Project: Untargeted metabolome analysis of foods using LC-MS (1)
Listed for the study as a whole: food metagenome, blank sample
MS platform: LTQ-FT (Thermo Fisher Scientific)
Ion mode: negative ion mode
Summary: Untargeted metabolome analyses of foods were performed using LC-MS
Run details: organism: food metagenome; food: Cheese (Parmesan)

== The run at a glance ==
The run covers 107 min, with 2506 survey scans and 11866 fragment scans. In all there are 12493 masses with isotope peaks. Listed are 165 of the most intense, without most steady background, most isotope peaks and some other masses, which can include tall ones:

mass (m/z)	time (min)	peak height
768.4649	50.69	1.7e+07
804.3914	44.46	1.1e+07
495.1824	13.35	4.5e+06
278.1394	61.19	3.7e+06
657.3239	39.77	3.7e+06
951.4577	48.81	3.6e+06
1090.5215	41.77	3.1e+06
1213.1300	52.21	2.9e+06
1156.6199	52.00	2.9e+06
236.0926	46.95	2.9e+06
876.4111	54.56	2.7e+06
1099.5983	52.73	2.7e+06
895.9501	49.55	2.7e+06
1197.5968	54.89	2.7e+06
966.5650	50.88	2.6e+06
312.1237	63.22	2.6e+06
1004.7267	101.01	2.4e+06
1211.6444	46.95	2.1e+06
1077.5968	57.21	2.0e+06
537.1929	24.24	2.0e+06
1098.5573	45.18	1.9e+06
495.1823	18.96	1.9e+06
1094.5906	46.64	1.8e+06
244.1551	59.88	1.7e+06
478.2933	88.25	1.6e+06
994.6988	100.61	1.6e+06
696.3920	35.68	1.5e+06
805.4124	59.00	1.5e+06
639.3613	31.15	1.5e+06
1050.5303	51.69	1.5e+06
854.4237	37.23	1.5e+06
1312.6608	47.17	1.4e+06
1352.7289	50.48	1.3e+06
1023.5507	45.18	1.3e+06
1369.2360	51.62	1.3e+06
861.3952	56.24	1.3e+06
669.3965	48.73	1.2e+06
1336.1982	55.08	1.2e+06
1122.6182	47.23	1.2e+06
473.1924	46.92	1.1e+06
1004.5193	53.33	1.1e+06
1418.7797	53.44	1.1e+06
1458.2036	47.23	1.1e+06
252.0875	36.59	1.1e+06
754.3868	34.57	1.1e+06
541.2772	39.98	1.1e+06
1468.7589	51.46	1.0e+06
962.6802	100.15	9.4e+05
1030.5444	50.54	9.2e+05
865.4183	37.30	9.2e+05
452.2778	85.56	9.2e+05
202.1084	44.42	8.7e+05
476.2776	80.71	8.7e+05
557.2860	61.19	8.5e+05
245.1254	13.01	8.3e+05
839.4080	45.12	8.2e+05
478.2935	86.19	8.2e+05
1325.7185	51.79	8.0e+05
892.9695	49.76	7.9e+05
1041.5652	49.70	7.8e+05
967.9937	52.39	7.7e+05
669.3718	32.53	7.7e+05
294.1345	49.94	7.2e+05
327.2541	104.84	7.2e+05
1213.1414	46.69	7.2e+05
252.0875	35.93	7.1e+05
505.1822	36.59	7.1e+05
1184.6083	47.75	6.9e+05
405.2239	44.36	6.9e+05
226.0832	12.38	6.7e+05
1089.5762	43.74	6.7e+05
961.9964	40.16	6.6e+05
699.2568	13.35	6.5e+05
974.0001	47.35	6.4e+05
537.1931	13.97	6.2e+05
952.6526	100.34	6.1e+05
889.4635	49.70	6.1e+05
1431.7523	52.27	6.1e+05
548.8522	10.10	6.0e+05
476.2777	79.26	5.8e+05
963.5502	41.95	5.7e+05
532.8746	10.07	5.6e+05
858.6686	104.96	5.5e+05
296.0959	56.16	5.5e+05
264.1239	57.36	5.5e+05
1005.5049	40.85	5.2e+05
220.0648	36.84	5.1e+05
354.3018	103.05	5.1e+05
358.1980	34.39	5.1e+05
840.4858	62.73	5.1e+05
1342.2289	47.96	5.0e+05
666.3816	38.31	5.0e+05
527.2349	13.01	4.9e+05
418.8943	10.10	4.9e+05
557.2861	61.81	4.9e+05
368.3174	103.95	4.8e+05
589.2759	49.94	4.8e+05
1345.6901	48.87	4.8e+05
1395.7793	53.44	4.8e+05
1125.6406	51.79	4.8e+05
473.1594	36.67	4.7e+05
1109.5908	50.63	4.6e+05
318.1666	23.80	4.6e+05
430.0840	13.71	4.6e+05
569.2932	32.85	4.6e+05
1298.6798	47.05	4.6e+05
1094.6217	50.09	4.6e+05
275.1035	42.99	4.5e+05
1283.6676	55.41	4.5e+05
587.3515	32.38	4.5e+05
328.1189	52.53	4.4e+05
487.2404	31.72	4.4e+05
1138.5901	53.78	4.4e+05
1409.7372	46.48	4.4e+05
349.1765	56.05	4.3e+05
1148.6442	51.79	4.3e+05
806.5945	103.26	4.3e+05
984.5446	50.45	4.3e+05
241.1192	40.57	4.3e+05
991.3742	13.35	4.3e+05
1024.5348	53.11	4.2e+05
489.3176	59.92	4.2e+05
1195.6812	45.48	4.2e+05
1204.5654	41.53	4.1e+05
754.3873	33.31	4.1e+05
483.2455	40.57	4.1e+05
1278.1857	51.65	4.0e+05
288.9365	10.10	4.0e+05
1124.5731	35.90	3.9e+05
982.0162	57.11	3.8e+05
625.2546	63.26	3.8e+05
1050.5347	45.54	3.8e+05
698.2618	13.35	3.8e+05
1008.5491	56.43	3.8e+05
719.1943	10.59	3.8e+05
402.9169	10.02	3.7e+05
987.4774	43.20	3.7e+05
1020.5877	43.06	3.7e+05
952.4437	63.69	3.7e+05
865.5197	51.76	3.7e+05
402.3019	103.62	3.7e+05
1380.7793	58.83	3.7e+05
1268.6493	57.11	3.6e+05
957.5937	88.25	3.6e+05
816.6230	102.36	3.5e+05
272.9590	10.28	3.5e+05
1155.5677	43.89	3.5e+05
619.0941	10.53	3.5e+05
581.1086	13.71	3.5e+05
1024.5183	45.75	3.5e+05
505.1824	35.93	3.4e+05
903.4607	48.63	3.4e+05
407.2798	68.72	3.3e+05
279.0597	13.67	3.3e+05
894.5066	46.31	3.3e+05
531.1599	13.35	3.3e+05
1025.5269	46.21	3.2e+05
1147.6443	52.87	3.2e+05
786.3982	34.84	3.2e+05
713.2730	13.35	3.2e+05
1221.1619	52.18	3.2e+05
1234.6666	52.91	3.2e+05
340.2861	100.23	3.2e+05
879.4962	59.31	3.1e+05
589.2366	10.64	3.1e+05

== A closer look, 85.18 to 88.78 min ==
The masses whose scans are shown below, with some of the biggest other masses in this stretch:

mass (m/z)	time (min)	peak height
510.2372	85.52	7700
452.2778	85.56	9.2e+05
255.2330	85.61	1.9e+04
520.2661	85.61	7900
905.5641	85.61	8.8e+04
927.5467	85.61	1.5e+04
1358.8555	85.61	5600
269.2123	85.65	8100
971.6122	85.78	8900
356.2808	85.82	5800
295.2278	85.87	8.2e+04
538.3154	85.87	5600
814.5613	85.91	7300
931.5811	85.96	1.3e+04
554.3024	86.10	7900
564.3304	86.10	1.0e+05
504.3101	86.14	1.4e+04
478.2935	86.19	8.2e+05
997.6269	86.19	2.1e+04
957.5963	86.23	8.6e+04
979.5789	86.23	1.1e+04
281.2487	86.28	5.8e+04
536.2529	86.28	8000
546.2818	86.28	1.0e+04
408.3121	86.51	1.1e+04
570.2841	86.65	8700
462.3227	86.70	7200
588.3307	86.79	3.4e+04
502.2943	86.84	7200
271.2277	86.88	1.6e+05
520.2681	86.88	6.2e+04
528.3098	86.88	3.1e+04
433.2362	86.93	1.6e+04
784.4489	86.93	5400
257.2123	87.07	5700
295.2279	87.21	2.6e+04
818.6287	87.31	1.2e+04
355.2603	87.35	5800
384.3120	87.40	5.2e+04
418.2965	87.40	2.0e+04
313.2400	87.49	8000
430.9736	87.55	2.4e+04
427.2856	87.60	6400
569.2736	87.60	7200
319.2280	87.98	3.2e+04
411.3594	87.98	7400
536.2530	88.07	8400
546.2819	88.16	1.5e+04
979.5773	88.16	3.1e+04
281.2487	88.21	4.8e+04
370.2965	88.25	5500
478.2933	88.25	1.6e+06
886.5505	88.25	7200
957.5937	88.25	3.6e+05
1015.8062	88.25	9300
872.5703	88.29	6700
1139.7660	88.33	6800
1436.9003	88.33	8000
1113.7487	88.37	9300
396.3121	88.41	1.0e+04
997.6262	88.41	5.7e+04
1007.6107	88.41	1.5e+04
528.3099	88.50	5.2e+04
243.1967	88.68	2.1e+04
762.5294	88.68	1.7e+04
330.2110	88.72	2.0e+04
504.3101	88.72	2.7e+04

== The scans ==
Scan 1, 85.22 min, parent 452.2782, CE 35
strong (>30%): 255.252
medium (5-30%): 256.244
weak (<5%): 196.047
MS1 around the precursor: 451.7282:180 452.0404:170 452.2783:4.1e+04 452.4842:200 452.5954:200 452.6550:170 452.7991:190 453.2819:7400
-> Best ion formula, uncertain: C21H43NO7P-. This scan alone may not settle the call.

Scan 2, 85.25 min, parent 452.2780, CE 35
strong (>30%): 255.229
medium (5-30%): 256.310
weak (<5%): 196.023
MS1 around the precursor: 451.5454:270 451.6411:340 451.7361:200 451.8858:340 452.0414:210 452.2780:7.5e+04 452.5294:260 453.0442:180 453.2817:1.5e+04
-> A weak lead: LPE 16:0, C21H44NO7P, [M-H]-.

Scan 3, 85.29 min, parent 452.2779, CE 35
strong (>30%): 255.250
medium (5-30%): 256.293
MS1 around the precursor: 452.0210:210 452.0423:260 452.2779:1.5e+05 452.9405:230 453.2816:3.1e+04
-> Best ion formula, uncertain: C21H43NO7P-. This scan alone may not settle the call.

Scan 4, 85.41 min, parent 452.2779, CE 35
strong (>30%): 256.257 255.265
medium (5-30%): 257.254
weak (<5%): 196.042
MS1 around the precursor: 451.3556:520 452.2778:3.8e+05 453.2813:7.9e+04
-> Best ion formula, uncertain: C21H43NO7P-. This scan alone may not settle the call. Much of the strong signal is not assigned to this ion.

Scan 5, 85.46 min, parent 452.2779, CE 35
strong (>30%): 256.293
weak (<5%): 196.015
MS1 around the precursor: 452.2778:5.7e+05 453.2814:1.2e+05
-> Best ion formula, uncertain: C21H43NO7P-. This scan alone may not settle the call. Much of the strong signal is not assigned to this ion.

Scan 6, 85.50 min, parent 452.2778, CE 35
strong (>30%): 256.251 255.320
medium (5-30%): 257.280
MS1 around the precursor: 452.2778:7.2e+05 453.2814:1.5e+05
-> Best ion formula, uncertain: C21H43NO7P-. This scan alone may not settle the call.

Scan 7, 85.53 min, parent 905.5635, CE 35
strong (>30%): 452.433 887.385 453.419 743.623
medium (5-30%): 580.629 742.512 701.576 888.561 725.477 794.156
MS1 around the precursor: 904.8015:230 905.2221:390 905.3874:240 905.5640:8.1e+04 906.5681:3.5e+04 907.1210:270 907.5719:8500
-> A weak lead: LPE 16:0, C21H44NO7P, [2M-H]-. Another ion of the same compound would help confirm this.

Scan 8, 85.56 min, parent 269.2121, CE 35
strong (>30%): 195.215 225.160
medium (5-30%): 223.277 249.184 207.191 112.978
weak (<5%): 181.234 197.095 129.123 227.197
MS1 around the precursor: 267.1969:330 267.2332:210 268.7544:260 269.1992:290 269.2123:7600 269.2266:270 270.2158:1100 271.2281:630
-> Best ion formula, uncertain: C16H29O3-. This scan alone may not settle the call. Much of the strong signal is not assigned to this ion.

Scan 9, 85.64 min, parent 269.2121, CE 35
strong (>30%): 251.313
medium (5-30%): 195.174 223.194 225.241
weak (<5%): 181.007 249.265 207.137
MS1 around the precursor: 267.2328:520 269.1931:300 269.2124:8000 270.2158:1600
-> Best ion formula, uncertain: C16H29O3-. This scan alone may not settle the call. Much of the strong signal is not assigned to this ion.

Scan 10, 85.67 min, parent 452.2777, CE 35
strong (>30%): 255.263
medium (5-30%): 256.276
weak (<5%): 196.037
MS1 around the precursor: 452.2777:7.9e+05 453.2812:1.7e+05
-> Best ion formula, uncertain: C21H43NO7P-. This scan alone may not settle the call.

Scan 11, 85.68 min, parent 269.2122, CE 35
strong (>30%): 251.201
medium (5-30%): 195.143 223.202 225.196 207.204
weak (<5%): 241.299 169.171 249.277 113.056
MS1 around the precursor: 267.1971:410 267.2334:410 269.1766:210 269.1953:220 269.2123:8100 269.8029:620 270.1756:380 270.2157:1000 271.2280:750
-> Best ion formula, uncertain: C16H29O3-.
Annotated peaks:
- m/z 251.201 C16H27O2- (loss of H2O)

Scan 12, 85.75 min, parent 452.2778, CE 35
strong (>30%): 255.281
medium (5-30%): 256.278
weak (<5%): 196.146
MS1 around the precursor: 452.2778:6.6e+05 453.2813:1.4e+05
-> Best ion formula, uncertain: C21H43NO7P-. This scan alone may not settle the call.

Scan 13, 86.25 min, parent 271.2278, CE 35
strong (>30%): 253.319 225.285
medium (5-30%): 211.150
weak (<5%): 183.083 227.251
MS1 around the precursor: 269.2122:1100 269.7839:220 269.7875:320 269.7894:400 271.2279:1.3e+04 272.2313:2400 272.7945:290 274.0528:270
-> Ion formula C16H31O3-; adduct and structure open. This scan alone may not settle the call. Much of the strong signal is not assigned to this ion.

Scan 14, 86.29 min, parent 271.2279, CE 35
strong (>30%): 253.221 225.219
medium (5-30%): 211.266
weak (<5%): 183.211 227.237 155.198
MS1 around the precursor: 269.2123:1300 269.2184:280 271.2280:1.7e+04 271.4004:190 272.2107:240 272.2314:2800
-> Ion formula C16H31O3-; adduct and structure open. Much of the strong signal is not assigned to this ion.

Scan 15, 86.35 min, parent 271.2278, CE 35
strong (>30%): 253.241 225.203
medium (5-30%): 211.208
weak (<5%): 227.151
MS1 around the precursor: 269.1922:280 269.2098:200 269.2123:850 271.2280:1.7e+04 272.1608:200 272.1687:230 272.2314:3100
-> Ion formula C16H31O3-; adduct and structure open. Much of the strong signal is not assigned to this ion.

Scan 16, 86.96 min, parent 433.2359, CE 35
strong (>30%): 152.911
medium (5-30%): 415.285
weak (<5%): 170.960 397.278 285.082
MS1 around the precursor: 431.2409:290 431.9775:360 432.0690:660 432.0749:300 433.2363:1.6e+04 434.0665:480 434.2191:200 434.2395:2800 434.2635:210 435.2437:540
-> Best ion formula, uncertain: C21H38O7P-. Much of the strong signal is not assigned to this ion.

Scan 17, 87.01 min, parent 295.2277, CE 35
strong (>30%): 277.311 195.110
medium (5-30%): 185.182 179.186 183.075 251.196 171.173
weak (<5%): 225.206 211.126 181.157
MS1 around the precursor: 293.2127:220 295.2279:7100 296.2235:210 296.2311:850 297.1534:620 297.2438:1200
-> Best ion formula, uncertain: C18H31O3-. This scan alone may not settle the call. Much of the strong signal is not assigned to this ion.

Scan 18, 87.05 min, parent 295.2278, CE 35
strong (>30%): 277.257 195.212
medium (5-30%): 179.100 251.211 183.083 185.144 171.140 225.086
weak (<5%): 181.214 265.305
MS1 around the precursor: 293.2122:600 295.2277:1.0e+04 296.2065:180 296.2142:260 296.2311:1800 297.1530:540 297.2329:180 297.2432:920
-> Best ion formula, uncertain: C18H31O3-. This scan alone may not settle the call. Much of the strong signal is not assigned to this ion.

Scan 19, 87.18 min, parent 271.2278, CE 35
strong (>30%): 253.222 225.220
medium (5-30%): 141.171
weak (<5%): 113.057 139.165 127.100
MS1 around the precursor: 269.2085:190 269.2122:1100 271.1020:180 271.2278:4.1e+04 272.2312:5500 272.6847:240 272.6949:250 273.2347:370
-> Best ion formula, uncertain: C16H31O3-. This scan alone may not settle the call. Much of the strong signal is not assigned to this ion.

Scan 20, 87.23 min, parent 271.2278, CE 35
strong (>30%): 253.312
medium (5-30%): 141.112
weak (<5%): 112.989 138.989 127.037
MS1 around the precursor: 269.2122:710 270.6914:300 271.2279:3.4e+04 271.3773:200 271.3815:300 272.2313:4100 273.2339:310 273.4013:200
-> Best ion formula, uncertain: C16H31O3-. This scan alone may not settle the call. Much of the strong signal is not assigned to this ion.

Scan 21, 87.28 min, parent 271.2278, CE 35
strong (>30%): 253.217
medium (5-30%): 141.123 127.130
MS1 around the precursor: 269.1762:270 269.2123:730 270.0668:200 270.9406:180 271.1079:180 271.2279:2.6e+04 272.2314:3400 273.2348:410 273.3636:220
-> Ion formula C16H31O3-; adduct and structure open.
Annotated peaks:
- m/z 253.217 C16H29O2- (loss of H2O)

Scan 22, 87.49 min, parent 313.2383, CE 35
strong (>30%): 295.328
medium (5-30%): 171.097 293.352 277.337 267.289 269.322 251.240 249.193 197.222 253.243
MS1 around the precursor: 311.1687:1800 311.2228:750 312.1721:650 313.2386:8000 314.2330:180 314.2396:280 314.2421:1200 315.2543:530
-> Best ion formula, uncertain: C18H33O4-. Another ion of the same compound would help confirm this. Much of the strong signal is not assigned to this ion.

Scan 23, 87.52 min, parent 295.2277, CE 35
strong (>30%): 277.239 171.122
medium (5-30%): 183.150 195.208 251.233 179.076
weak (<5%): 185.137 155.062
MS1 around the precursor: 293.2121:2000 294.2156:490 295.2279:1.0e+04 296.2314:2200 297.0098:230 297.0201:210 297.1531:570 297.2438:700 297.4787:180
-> Best ion formula, uncertain: C18H31O3-. This scan alone may not settle the call. Much of the strong signal is not assigned to this ion.

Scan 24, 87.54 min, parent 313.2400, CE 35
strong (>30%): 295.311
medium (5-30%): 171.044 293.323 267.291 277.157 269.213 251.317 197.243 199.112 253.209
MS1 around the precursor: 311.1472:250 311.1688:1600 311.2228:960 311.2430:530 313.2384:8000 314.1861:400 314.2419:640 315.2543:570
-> Best ion formula, uncertain: C18H33O4-. Another ion of the same compound would help confirm this. Much of the strong signal is not assigned to this ion.

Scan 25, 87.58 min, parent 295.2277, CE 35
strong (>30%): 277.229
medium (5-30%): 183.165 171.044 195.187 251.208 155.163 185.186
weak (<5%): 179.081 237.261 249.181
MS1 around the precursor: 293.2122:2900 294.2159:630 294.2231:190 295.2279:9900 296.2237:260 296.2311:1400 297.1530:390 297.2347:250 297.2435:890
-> Best ion formula, uncertain: C18H31O3-. This scan alone may not settle the call. Much of the strong signal is not assigned to this ion.

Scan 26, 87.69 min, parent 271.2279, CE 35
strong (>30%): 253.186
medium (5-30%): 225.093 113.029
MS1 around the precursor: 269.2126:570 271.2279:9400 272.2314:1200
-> Best ion formula, uncertain: C16H31O3-. This scan alone may not settle the call. Much of the strong signal is not assigned to this ion.

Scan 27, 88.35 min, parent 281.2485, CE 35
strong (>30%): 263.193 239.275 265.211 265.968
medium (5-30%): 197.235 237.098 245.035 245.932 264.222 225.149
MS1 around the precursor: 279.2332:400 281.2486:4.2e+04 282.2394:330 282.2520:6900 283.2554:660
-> Best ion formula, uncertain: C18H33O2-. This scan alone may not settle the call. Much of the strong signal is not assigned to this ion.

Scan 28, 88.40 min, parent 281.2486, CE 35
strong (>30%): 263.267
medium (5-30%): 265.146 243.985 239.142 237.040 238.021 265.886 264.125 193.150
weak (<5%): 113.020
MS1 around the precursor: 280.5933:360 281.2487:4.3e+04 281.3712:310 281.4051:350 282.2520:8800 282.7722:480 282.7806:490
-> Best ion formula, uncertain: C18H33O2-. This scan alone may not settle the call. Much of the strong signal is not assigned to this ion.

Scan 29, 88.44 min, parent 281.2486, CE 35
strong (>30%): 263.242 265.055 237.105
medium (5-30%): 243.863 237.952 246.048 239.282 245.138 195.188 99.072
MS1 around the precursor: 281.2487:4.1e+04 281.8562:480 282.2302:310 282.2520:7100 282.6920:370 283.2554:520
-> Best ion formula, uncertain: C18H33O2-. Much of the strong signal is not assigned to this ion.

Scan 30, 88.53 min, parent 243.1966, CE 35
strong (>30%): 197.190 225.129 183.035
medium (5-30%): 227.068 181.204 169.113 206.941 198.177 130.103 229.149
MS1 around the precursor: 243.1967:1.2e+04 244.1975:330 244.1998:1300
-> Best ion formula, uncertain: C14H27O3-. Much of the strong signal is not assigned to this ion.

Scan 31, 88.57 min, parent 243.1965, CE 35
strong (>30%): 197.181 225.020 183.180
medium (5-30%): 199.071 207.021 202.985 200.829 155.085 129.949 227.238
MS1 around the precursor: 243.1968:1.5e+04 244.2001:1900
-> Best ion formula, uncertain: C14H27O3-. Much of the strong signal is not assigned to this ion.

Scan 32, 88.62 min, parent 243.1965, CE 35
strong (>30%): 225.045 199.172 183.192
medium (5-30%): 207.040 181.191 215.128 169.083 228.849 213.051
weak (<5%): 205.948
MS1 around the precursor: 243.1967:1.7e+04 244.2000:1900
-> Best ion formula, uncertain: C14H27O3-. This scan alone may not settle the call. Much of the strong signal is not assigned to this ion.

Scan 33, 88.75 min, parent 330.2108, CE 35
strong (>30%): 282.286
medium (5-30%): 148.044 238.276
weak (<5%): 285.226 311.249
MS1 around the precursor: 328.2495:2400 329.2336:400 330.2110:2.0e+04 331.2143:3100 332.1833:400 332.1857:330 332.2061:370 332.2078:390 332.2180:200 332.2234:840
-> Best ion formula, uncertain: C17H32NO3S-. Much of the strong signal is not assigned to this ion.

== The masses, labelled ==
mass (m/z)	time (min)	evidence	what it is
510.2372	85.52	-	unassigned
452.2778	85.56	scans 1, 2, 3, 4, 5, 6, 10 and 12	tentatively LPE 16:0, C21H44NO7P [M-H]-
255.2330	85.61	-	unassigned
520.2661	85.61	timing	probably [M-H+HCOONa]- of the molecule that gives 452.2778 (tentatively LPE 16:0)
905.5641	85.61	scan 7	tentatively LPE 16:0, C21H44NO7P [2M-H]-
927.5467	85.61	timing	probably [2M+Na-2H]- of the molecule that gives 452.2778 (tentatively LPE 16:0)
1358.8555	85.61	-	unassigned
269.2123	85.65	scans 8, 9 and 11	tentatively C16H29O3- (the spectrum may be mixed)
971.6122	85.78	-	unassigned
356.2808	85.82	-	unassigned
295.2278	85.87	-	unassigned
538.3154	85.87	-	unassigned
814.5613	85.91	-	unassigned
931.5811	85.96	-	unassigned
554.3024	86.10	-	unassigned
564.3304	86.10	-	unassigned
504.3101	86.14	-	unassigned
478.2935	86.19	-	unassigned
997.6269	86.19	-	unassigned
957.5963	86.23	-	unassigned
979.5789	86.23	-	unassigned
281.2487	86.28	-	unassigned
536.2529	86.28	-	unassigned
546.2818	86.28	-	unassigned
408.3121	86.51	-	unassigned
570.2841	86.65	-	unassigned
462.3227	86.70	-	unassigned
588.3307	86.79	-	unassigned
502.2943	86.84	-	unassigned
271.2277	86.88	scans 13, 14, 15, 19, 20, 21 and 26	probably C16H31O3- (the spectrum may be mixed)
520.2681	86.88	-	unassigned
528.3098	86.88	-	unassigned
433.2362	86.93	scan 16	tentatively C21H38O7P- (the spectrum may be mixed)
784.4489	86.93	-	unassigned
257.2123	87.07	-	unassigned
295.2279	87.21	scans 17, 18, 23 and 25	tentatively C18H31O3- (the spectrum may be mixed)
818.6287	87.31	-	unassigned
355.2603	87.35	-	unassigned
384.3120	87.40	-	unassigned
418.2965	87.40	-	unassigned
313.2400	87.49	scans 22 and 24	tentatively C18H33O4- (the spectrum may be mixed)
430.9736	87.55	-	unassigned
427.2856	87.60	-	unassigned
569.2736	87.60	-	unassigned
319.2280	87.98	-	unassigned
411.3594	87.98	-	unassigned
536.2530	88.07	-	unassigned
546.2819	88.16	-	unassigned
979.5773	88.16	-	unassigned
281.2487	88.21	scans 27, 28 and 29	tentatively C18H33O2- (the spectrum may be mixed)
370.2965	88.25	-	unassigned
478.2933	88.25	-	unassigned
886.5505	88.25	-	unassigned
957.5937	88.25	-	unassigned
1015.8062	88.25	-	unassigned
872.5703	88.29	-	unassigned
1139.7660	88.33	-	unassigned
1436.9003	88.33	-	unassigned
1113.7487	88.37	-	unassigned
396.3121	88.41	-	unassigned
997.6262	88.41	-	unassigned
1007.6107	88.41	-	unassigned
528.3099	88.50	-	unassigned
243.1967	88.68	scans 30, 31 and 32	tentatively C14H27O3- (the spectrum may be mixed)
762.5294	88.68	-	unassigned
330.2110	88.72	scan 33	tentatively C17H32NO3S- (the spectrum may be mixed)
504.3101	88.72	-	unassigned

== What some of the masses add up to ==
- At 85.56 min, 3 masses probably come from one molecule, tentatively LPE 16:0 (C21H44NO7P): 452.2778 [M-H]-, 520.2661 [M-H+HCOONa]- and 927.5467 [2M+Na-2H]-.